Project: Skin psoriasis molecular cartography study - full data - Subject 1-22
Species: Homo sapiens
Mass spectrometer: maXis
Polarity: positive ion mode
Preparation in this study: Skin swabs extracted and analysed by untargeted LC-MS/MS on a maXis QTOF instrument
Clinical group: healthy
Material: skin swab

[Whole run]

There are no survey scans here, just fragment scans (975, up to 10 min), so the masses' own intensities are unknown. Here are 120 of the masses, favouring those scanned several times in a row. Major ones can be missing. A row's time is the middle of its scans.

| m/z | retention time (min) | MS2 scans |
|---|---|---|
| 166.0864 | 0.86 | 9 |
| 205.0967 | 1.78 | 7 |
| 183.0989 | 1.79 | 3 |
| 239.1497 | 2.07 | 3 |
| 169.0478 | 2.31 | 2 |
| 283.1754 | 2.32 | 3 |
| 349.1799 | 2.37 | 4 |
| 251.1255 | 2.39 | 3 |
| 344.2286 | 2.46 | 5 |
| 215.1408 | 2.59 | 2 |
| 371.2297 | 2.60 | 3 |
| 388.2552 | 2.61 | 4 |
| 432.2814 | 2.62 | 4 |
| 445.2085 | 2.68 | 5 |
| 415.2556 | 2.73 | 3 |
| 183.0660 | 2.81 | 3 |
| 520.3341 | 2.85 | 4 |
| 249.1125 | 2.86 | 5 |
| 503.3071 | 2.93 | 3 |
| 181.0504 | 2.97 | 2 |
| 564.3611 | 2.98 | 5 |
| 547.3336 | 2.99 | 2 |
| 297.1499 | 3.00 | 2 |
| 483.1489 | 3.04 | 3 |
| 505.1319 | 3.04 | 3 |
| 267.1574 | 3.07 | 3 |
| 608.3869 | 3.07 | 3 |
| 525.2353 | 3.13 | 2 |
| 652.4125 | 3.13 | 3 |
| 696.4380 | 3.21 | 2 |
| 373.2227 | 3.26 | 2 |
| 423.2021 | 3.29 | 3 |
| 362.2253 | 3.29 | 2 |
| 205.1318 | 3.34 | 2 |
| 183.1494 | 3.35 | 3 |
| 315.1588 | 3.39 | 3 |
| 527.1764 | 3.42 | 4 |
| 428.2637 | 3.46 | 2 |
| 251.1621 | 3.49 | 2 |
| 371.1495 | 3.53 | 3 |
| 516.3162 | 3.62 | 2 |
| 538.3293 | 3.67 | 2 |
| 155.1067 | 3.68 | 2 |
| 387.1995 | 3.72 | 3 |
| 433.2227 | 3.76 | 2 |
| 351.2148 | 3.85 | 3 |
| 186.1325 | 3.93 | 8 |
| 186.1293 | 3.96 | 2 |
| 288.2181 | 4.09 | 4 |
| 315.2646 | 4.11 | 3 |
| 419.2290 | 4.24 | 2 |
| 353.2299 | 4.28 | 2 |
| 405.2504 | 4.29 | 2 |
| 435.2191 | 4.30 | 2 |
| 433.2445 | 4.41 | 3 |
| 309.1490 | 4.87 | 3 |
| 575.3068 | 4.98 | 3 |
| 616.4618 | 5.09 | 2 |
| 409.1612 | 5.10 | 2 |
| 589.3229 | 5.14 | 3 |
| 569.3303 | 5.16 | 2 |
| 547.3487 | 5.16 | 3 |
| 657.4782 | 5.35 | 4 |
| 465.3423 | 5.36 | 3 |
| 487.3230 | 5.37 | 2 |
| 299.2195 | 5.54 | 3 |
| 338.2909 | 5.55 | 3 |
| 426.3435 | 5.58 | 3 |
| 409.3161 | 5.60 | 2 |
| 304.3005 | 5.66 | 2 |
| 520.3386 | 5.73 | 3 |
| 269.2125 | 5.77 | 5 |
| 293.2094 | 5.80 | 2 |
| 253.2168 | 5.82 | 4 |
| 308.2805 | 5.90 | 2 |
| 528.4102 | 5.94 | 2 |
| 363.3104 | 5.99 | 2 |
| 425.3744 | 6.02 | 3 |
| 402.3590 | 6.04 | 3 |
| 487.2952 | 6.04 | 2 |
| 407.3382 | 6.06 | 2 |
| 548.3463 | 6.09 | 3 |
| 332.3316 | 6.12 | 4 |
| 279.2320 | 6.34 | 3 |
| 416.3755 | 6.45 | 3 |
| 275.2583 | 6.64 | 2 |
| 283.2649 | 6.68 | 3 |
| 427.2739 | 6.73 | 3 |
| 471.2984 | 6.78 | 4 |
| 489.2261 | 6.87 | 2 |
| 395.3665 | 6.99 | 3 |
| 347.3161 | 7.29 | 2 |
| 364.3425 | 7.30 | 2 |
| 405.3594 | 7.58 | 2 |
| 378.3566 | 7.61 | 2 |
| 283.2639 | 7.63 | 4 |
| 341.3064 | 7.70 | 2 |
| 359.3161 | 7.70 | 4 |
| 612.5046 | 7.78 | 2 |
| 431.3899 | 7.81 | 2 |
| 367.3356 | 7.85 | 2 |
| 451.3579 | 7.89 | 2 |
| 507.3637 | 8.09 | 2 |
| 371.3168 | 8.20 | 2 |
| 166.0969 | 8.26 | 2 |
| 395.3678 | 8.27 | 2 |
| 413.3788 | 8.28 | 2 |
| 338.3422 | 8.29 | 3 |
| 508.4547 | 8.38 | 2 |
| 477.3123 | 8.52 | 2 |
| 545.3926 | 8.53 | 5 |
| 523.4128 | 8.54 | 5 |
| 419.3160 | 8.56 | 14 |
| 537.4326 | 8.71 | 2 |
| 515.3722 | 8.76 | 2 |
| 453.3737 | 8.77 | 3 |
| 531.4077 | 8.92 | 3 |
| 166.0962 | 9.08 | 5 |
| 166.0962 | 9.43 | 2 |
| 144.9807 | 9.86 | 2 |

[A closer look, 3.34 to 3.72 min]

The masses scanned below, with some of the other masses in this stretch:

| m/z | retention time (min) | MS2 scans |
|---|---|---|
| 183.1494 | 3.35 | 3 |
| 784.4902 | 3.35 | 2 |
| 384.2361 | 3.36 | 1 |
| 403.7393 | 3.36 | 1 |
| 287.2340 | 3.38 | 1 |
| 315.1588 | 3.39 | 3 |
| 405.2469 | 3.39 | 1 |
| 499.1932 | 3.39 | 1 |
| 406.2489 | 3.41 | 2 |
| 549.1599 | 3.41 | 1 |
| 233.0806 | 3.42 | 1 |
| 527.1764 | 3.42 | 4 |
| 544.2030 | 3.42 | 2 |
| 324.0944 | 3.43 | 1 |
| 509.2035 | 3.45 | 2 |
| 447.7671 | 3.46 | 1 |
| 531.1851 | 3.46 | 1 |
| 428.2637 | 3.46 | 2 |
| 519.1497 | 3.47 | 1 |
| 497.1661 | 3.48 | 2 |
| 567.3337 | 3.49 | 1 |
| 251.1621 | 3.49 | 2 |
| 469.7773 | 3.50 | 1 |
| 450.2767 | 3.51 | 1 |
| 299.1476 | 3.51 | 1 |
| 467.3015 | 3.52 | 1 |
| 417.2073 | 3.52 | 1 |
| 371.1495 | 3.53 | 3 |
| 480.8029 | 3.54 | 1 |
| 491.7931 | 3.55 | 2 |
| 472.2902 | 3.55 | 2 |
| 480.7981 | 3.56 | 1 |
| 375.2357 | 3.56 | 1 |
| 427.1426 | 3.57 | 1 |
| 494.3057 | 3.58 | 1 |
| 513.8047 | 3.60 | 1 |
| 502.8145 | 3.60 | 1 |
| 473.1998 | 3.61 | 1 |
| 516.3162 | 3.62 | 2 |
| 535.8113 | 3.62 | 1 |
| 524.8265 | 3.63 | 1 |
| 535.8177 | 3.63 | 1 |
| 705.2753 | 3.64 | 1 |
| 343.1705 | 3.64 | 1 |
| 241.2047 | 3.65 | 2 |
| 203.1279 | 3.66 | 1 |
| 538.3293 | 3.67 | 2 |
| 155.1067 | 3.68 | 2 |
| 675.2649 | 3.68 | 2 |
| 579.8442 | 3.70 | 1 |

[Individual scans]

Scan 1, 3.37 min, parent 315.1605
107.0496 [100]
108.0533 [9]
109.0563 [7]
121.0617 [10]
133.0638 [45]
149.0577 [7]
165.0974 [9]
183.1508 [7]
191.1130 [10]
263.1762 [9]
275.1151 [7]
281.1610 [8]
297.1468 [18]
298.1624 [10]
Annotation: Ion C19H23O4+, likely [M+H]+ of C19H22O4; structure open.
Peak formulas, by exact mass: 107.0496: C7H7O+ | 133.0638: C9H9O+ loss of C10H14O3 | 297.1468: C19H21O3+ loss of H2O

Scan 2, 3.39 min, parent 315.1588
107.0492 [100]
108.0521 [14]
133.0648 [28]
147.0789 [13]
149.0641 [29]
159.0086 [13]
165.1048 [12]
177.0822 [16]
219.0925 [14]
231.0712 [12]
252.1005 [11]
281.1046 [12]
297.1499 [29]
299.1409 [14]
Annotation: Ion C19H23O4+, likely [M+H]+ of C19H22O4; structure open.
Peak formulas, by exact mass: 107.0492: C7H7O+ | 133.0648: C9H9O+ loss of C10H14O3 | 297.1499: C19H21O3+ loss of H2O

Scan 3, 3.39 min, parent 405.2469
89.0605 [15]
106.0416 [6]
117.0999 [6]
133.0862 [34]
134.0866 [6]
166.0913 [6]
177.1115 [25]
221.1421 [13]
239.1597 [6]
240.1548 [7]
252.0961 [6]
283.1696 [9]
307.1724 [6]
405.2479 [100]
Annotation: Ion formula probably C18H38NaO8+. Another ion of the same compound would help confirm this.

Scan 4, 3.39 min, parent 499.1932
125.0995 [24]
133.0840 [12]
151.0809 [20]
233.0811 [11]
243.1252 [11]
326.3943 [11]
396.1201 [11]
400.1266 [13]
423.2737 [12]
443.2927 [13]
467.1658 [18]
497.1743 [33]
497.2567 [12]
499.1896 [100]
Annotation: Ion formula probably C25H32NaO9+. Another ion of the same compound would help confirm this.

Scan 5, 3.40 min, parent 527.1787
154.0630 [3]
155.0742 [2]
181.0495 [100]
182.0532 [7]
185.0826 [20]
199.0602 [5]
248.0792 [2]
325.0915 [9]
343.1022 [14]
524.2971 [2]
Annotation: [M+H]+ of C24H30O13; a weak lead is COc1cc(C(=O)OCC2OC(Oc3cc(OC)c(OC)c(OC)c3)C(O)C(O)C2O)cc(OC)c1O or something close to it.
Structure candidates for C24H30O13 [M+H]+, most likely first: COc1cc(C(=O)OCC2OC(Oc3cc(OC)c(OC)c(OC)c3)C(O)C(O)C2O)cc(OC)c1O: 0.12 | COc1cc(OC)c(OC2OC(COC(=O)c3cc(OC)c(O)c(OC)c3)C(O)C(O)C2O)c(OC)c1 (in silico): 0.04 | something else: 0.84
Peak formulas, by exact mass: 181.0495: C9H9O4+ | 199.0602: C9H11O5+ | 325.0915: C15H17O8+ | 343.1022: C15H19O9+ loss of C9H12O4

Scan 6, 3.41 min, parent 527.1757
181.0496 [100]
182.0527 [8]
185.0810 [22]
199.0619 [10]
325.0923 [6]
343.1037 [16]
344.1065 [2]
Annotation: [M+H]+ of C24H30O13; a weak lead is COc1cc(C(=O)OCC2OC(Oc3cc(OC)c(OC)c(OC)c3)C(O)C(O)C2O)cc(OC)c1O or something close to it.
Structure candidates for C24H30O13 [M+H]+, most likely first: COc1cc(C(=O)OCC2OC(Oc3cc(OC)c(OC)c(OC)c3)C(O)C(O)C2O)cc(OC)c1O: 0.12 | COc1cc(OC)c(OC2OC(COC(=O)c3cc(OC)c(O)c(OC)c3)C(O)C(O)C2O)c(OC)c1 (in silico): 0.04 | something else: 0.84
Peak formulas, by exact mass: 181.0496: C9H9O4+ | 185.0810: C9H13O4+ | 325.0923: C15H17O8+ | 343.1037: C15H19O9+ loss of C9H12O4

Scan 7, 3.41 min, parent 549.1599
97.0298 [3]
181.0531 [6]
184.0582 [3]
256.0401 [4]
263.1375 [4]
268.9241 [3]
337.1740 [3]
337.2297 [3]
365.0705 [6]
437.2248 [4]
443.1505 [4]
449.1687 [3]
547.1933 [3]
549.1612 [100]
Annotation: Comes out with scan 5, and the two masses fit one molecule, C24H30O13, as [M+H]+ there and [M+Na]+ here. So this ion is probably C24H30NaO13+.

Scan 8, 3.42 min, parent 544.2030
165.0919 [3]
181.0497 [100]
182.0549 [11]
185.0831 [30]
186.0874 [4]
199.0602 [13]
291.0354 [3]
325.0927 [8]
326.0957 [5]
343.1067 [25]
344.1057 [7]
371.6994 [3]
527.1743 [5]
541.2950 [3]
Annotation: Elutes with scan 5, and the two masses fit one molecule, C24H30O13, as [M+H]+ there and [M+NH4]+ here. The ion is then C24H34NO13+.
Peak formulas, by exact mass: 181.0497: C9H9O4+ | 185.0831: C12H11NO+• | 199.0602: C9H11O5+ | 325.0927: C15H17O8+ | 527.1743: C24H31O13+ loss of NH3

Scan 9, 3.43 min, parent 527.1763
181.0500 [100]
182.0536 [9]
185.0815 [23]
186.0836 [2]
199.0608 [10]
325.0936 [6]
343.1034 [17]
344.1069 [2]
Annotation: [M+H]+ of C24H30O13; a weak lead is COc1cc(C(=O)OCC2OC(Oc3cc(OC)c(OC)c(OC)c3)C(O)C(O)C2O)cc(OC)c1O or something close to it. Likely class: Tannins.
Structure candidates for C24H30O13 [M+H]+, most likely first: COc1cc(C(=O)OCC2OC(Oc3cc(OC)c(OC)c(OC)c3)C(O)C(O)C2O)cc(OC)c1O: 0.12 | COc1cc(OC)c(OC2OC(COC(=O)c3cc(OC)c(O)c(OC)c3)C(O)C(O)C2O)c(OC)c1 (in silico): 0.04 | something else: 0.84
Peak formulas, by exact mass: 181.0500: C9H9O4+ | 185.0815: C9H13O4+ | 199.0608: C9H11O5+ | 325.0936: C15H17O8+ | 343.1034: C15H19O9+ loss of C9H12O4

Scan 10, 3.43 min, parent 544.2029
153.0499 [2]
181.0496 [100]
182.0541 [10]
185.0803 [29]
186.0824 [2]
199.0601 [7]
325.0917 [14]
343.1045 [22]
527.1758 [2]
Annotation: Appears at about the same time as scan 5, and the two masses fit one molecule, C24H30O13, as [M+H]+ there and [M+NH4]+ here. [M+NH4]+ of C24H30O13; a weak lead is COc1cc(C(=O)OCC2OC(Oc3cc(OC)c(OC)c(OC)c3)C(O)C(O)C2O)cc(OC)c1O or something close to it.
Structure candidates for C24H30O13 [M+NH4]+, most likely first: COc1cc(C(=O)OCC2OC(Oc3cc(OC)c(OC)c(OC)c3)C(O)C(O)C2O)cc(OC)c1O: 0.38 | something else: 0.62
Peak formulas, by exact mass: 181.0496: C9H9O4+ | 185.0803: C9H13O4+ | 199.0601: C9H11O5+ | 325.0917: C15H17O8+ | 343.1045: C15H19O9+

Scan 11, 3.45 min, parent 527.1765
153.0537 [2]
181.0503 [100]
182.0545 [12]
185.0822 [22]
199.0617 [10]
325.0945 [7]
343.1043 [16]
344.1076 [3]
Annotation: [M+H]+ of C24H30O13; a weak lead is COc1cc(C(=O)OCC2OC(Oc3cc(OC)c(OC)c(OC)c3)C(O)C(O)C2O)cc(OC)c1O or something close to it.
Structure candidates for C24H30O13 [M+H]+, most likely first: COc1cc(C(=O)OCC2OC(Oc3cc(OC)c(OC)c(OC)c3)C(O)C(O)C2O)cc(OC)c1O: 0.12 | COc1cc(OC)c(OC2OC(COC(=O)c3cc(OC)c(O)c(OC)c3)C(O)C(O)C2O)c(OC)c1 (in silico): 0.04 | something else: 0.84
Peak formulas, by exact mass: 181.0503: C9H9O4+ | 343.1043: C15H19O9+ loss of C9H12O4

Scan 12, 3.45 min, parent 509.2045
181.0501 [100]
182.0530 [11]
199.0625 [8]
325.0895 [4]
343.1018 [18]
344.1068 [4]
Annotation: Ion C25H33O11+, likely [M+H]+ of C25H32O11; structure open.
Peak formulas, by exact mass: 181.0501: C9H9O4+ | 343.1018: C15H19O9+ loss of C10H14O2

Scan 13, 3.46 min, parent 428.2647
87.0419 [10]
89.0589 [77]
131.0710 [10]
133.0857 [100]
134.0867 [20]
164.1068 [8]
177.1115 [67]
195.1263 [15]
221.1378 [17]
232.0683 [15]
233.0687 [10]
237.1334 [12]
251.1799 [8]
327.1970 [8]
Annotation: Ion formula probably C22H38NO7+. This scan alone may not settle the call.
Peak formulas, by exact mass: 89.0589: C4H9O2+ | 131.0710: C6H11O3+ | 133.0857: C6H13O3+ | 164.1068: C10H14NO+ | 177.1115: C8H17O4+ | 195.1263: C11H17NO2+• | 221.1378: C10H21O5+ | 237.1334: C10H21O6+ loss of C12H17NO | 251.1799: C19H23+ | 327.1970: C21H27O3+

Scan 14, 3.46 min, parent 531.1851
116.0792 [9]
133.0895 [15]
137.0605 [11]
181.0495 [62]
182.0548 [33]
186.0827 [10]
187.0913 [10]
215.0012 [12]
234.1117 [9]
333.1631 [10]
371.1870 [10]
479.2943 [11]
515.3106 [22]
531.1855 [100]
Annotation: Comes out with scan 12, and together they fit one molecule, C25H32O11, as [M+H]+ there and [M+Na]+ here. That would make the ion C25H32NaO11+.

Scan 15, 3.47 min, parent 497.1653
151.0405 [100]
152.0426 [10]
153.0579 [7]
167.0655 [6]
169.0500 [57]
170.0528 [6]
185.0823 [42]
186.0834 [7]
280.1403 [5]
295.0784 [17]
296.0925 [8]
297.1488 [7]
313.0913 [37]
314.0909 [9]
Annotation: Ion formula C23H29O12+; adduct and structure open. This scan alone may not settle the call.

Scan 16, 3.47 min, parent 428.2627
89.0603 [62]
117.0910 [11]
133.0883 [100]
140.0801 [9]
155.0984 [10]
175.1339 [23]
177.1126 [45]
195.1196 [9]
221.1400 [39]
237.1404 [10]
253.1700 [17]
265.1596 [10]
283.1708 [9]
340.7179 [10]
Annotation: Ion formula probably C22H38NO7+. This scan alone may not settle the call.
Peak formulas, by exact mass: 89.0603: C4H9O2+ | 117.0910: C6H13O2+ | 133.0883: C9H11N+• | 175.1339: C9H19O3+ | 177.1126: C8H17O4+ | 221.1400: C13H19NO2+• | 265.1596: C19H21O+ | 283.1708: C19H23O2+

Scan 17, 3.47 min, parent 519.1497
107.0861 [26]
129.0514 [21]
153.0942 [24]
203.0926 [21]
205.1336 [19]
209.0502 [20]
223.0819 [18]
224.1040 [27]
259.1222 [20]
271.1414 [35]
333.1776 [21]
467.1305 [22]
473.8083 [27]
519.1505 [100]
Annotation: Ion formula probably C23H28NaO12+. Another ion of the same compound would help confirm this.

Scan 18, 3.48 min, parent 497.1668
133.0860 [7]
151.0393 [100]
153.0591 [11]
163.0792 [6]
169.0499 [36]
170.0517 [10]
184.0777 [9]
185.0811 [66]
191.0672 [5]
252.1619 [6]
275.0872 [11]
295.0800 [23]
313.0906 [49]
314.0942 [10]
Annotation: [M+H]+ of C23H28O12; a weak lead is COc1cc(C(=O)OCC2OC(Oc3cc(OC)c(OC)c(OC)c3)C(O)C(O)C2O)ccc1O or something close to it.
Structure candidates for C23H28O12 [M+H]+, most likely first: COc1cc(C(=O)OCC2OC(Oc3cc(OC)c(OC)c(OC)c3)C(O)C(O)C2O)ccc1O: 0.44 | something else: 0.56
Peak formulas, by exact mass: 133.0860: C6H13O3+ | 151.0393: C8H7O3+ | 169.0499: C8H9O4+ | 185.0811: C9H13O4+ | 295.0800: C14H15O7+ | 313.0906: C14H17O8+ loss of C9H12O4

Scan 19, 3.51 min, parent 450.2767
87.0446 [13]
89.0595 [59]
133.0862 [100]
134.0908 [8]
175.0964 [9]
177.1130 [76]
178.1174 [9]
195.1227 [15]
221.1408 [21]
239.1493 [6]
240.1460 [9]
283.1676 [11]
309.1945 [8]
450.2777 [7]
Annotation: Fragments with one fitting formula: 89.0595 C4H9O2+, 87.0446 C4H7O2+.

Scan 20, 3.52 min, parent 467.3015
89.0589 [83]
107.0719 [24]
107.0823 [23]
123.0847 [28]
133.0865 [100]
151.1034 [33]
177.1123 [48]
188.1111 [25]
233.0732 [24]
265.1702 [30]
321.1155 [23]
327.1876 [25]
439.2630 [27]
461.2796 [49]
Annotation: Fragments with one fitting formula: 133.0865 C6H13O3+, 89.0589 C4H9O2+.

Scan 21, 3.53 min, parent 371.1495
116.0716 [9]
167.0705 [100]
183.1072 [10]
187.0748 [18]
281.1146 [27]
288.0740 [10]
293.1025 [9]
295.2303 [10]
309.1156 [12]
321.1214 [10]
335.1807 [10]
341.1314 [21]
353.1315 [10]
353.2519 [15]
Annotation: Ion formula probably C21H23O6+.

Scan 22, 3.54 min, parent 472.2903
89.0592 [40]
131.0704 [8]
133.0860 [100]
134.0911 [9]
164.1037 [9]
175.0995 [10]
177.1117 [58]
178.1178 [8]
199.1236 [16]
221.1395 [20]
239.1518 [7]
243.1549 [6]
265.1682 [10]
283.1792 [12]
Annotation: Fragments with one fitting formula: 89.0592 C4H9O2+.

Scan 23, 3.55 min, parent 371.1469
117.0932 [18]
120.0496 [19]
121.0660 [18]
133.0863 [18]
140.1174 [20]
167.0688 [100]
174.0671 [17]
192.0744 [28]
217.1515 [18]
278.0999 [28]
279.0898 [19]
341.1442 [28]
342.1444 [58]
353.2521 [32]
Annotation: Ion formula C21H23O6+; adduct and structure open. This scan alone may not settle the call. Much of the strong signal is not assigned to this ion.

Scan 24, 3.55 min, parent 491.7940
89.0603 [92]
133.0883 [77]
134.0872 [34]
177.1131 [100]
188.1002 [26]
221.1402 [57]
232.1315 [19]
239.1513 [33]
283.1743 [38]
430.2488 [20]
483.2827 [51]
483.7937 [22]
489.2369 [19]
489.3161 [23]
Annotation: Fragments with one fitting formula: 89.0603 C4H9O2+.

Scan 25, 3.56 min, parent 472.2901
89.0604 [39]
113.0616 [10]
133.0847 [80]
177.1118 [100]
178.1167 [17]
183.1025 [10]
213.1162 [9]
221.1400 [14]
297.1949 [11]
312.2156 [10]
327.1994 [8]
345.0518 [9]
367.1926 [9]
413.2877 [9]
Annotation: Ion formula probably C24H42NO8+.
Peak formulas, by exact mass: 89.0604: C4H9O2+ | 133.0847: C6H13O3+ | 177.1118: C8H17O4+ | 183.1025: C10H15O3+ | 221.1400: C13H19NO2+• | 297.1949: C16H27NO4+• | 312.2156: C17H30NO4+ loss of C7H12O4 | 327.1994: C14H31O8+ loss of C10H11N | 413.2877: C23H41O6+ loss of CHNO2

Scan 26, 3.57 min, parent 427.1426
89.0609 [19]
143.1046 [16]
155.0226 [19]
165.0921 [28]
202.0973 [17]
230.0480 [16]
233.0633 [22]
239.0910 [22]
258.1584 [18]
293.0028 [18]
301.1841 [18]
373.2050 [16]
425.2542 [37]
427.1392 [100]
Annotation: Fragments with one fitting formula: 165.0921 C10H13O2+, 89.0609 C4H9O2+.

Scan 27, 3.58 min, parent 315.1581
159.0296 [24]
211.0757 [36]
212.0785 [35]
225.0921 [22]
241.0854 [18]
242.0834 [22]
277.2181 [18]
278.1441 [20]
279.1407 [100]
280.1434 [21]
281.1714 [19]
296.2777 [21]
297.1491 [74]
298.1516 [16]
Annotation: Ion C19H23O4+, likely [M+H]+ of C19H22O4; structure open.

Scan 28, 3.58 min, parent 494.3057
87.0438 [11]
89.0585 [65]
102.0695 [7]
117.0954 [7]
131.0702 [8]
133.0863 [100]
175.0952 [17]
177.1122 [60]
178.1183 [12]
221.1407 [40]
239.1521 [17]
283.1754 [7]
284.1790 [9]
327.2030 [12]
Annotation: Fragments with one fitting formula: 133.0863 C6H13O3+, 89.0585 C4H9O2+, 87.0438 C4H7O2+.

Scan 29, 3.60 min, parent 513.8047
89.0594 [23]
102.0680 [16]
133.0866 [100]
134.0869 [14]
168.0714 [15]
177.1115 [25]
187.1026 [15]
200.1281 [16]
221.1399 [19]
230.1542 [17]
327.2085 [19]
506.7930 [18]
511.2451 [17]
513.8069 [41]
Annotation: Fragments with one fitting formula: 89.0594 C4H9O2+.

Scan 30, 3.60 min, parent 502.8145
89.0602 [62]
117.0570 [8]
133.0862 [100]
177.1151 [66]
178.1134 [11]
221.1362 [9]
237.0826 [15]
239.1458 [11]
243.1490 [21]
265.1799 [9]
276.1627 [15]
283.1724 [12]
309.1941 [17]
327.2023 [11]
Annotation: Fragments with one fitting formula: 89.0602 C4H9O2+.

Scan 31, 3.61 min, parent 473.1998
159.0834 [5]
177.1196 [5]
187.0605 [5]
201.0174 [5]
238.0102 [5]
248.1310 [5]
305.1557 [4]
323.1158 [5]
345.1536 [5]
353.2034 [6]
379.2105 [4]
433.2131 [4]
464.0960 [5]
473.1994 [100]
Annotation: Ion formula C20H34NaO11+; adduct and structure open. Another ion of the same compound would help confirm this.

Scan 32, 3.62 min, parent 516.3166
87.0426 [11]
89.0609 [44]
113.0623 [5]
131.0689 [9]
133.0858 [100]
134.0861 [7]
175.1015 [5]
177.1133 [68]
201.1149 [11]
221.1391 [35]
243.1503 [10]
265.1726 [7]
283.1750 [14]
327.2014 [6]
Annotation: Ion formula probably C26H46NO9+. This scan alone may not settle the call.
Peak formulas, by exact mass: 131.0689: C6H11O3+ | 133.0858: C6H13O3+ | 177.1133: C8H17O4+ | 201.1149: C13H15NO+• | 221.1391: C10H21O5+ | 283.1750: C12H27O7+ | 327.2014: C14H31O8+ loss of C12H15NO

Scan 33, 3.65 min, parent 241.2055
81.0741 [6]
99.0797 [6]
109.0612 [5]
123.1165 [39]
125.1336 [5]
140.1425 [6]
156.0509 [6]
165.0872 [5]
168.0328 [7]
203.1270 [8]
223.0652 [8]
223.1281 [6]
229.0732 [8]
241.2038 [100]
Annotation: No annotation.

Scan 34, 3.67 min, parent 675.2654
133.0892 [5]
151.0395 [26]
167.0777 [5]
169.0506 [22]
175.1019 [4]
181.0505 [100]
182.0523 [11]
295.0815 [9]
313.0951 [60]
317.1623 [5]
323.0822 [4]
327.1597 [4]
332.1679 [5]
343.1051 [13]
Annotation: [M+H]+ of C34H42O14; a weak lead is COc1cc(CC(CO)C(CO)Cc2ccc(OC3OC(COC(=O)c4ccc(O)c(OC)c4)C(O)C(O)C3O)c(OC)c2)ccc1O or something close to it. This scan alone may not settle the call.
Structure candidates for C34H42O14 [M+H]+, most likely first: COc1cc(CC(CO)C(CO)Cc2ccc(OC3OC(COC(=O)c4ccc(O)c(OC)c4)C(O)C(O)C3O)c(OC)c2)ccc1O: 0.39 | something else: 0.61
Peak formulas, by exact mass: 151.0395: C8H7O3+ | 169.0506: C8H9O4+ | 181.0505: C9H9O4+ | 295.0815: C14H15O7+ | 323.0822: C8H19O13+ | 327.1597: C20H23O4+

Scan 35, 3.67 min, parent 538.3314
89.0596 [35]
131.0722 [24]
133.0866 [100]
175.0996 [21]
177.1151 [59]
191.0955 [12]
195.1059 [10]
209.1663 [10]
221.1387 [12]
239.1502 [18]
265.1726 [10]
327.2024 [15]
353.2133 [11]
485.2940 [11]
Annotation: Fragments with one fitting formula: 89.0596 C4H9O2+.

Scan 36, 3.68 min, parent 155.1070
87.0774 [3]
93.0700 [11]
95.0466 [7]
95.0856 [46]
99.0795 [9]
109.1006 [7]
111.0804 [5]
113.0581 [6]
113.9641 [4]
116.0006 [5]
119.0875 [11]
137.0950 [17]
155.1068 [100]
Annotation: Ion formula C9H15O2+; adduct and structure open.
Peak formulas, by exact mass: 93.0700: C7H9+ loss of C2H6O2 | 95.0856: C7H11+ loss of C2H4O2 | 99.0795: C6H11O+ loss of C3H4O | 109.1006: C8H13+ loss of CH2O2 | 111.0804: C7H11O+ loss of C2H4O | 137.0950: C9H13O+ loss of H2O | 155.1068: C9H15O2+ (precursor)

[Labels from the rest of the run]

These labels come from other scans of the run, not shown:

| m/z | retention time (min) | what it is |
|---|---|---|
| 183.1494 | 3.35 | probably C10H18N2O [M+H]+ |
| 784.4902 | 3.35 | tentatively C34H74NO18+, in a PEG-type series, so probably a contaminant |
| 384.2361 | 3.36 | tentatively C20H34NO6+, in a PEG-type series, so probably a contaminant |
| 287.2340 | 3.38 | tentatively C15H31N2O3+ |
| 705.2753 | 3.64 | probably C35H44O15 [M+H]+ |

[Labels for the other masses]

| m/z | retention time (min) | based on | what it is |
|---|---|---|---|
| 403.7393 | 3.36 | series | probably an ethoxylated polymer, in a series with steps of C2H4O |
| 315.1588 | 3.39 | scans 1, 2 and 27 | probably C19H22O4 [M+H]+ |
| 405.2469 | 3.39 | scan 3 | tentatively C18H38NaO8+ |
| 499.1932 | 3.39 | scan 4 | tentatively C25H32NaO9+ |
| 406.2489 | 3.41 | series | probably an ethoxylated polymer, in a series with steps of C2H4O |
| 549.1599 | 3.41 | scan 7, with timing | probably [M+Na]+ of the molecule that gives 527.1764 (C24H30O13) |
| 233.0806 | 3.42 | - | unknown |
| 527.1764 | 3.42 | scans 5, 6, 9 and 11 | tentatively COc1cc(C(=O)OCC2OC(Oc3cc(OC)c(OC)c(OC)c3)C(O)C(O)C2O)cc(OC)c1O or an isomer, C24H30O13 [M+H]+ |
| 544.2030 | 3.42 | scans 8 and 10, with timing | probably [M+NH4]+ of the molecule that gives 527.1764 (C24H30O13) |
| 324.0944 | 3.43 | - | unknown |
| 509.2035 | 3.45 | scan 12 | probably C25H32O11 [M+H]+ |
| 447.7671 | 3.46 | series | probably an ethoxylated polymer, in a series with steps of C2H4O |
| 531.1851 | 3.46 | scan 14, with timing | probably [M+Na]+ of the molecule that gives 509.2035 (C25H32O11) |
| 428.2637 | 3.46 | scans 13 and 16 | tentatively C22H38NO7+, in a PEG-type series, so probably a contaminant |
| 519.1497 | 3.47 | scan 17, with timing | probably [M+Na]+ of the molecule that gives 497.1661 (C23H28O12) |
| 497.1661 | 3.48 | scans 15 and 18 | tentatively COc1cc(C(=O)OCC2OC(Oc3cc(OC)c(OC)c(OC)c3)C(O)C(O)C2O)ccc1O or an isomer, C23H28O12 [M+H]+ |
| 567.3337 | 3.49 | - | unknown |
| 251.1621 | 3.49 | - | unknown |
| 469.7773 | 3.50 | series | probably an ethoxylated polymer, in a series with steps of C2H4O |
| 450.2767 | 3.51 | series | probably an ethoxylated polymer, in a series with steps of C2H4O |
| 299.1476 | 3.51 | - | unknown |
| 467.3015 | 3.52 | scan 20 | unknown |
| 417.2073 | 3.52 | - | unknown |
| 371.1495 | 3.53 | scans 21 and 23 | tentatively C21H23O6+ |
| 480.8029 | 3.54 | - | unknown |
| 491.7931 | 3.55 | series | probably an ethoxylated polymer, in a series with steps of C2H4O |
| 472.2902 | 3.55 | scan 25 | tentatively C24H42NO8+, in a PEG-type series, so probably a contaminant |
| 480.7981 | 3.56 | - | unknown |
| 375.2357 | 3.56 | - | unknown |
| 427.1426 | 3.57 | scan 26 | unknown |
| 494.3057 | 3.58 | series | probably an ethoxylated polymer, in a series with steps of C2H4O |
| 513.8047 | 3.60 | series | probably an ethoxylated polymer, in a series with steps of C2H4O |
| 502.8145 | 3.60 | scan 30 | unknown |
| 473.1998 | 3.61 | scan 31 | probably C20H34NaO11+ |
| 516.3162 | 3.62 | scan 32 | tentatively C26H46NO9+, in a PEG-type series, so probably a contaminant |
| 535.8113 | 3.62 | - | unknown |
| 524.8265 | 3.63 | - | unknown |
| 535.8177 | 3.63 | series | probably an ethoxylated polymer, in a series with steps of C2H4O |
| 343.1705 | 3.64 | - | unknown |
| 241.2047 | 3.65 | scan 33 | unknown |
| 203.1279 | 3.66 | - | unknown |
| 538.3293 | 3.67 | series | probably an ethoxylated polymer, in a series with steps of C2H4O |
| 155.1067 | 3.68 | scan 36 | C9H15O2+ |
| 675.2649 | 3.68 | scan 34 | tentatively COc1cc(CC(CO)C(CO)Cc2ccc(OC3OC(COC(=O)c4ccc(O)c(OC)c4)C(O)C(O)C3O)c(OC)c2)ccc1O or an isomer, C34H42O14 [M+H]+ |
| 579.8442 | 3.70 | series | probably an ethoxylated polymer, in a series with steps of C2H4O |

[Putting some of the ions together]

- At 3.42 min, 3 masses probably come from one molecule, tentatively COc1cc(C(=O)OCC2OC(Oc3cc(OC)c(OC)c(OC)c3)C(O)C(O)C2O)cc(OC)c1O or an isomer (C24H30O13): 527.1764 [M+H]+, 549.1599 [M+Na]+ and 544.2030 [M+NH4]+.
- At 3.45 min, 2 masses probably come from one molecule, C25H32O11: 509.2035 [M+H]+ and 531.1851 [M+Na]+.
- At 3.48 min, 2 masses probably come from one molecule, tentatively COc1cc(C(=O)OCC2OC(Oc3cc(OC)c(OC)c(OC)c3)C(O)C(O)C2O)ccc1O or an isomer (C23H28O12): 497.1661 [M+H]+ and 519.1497 [M+Na]+.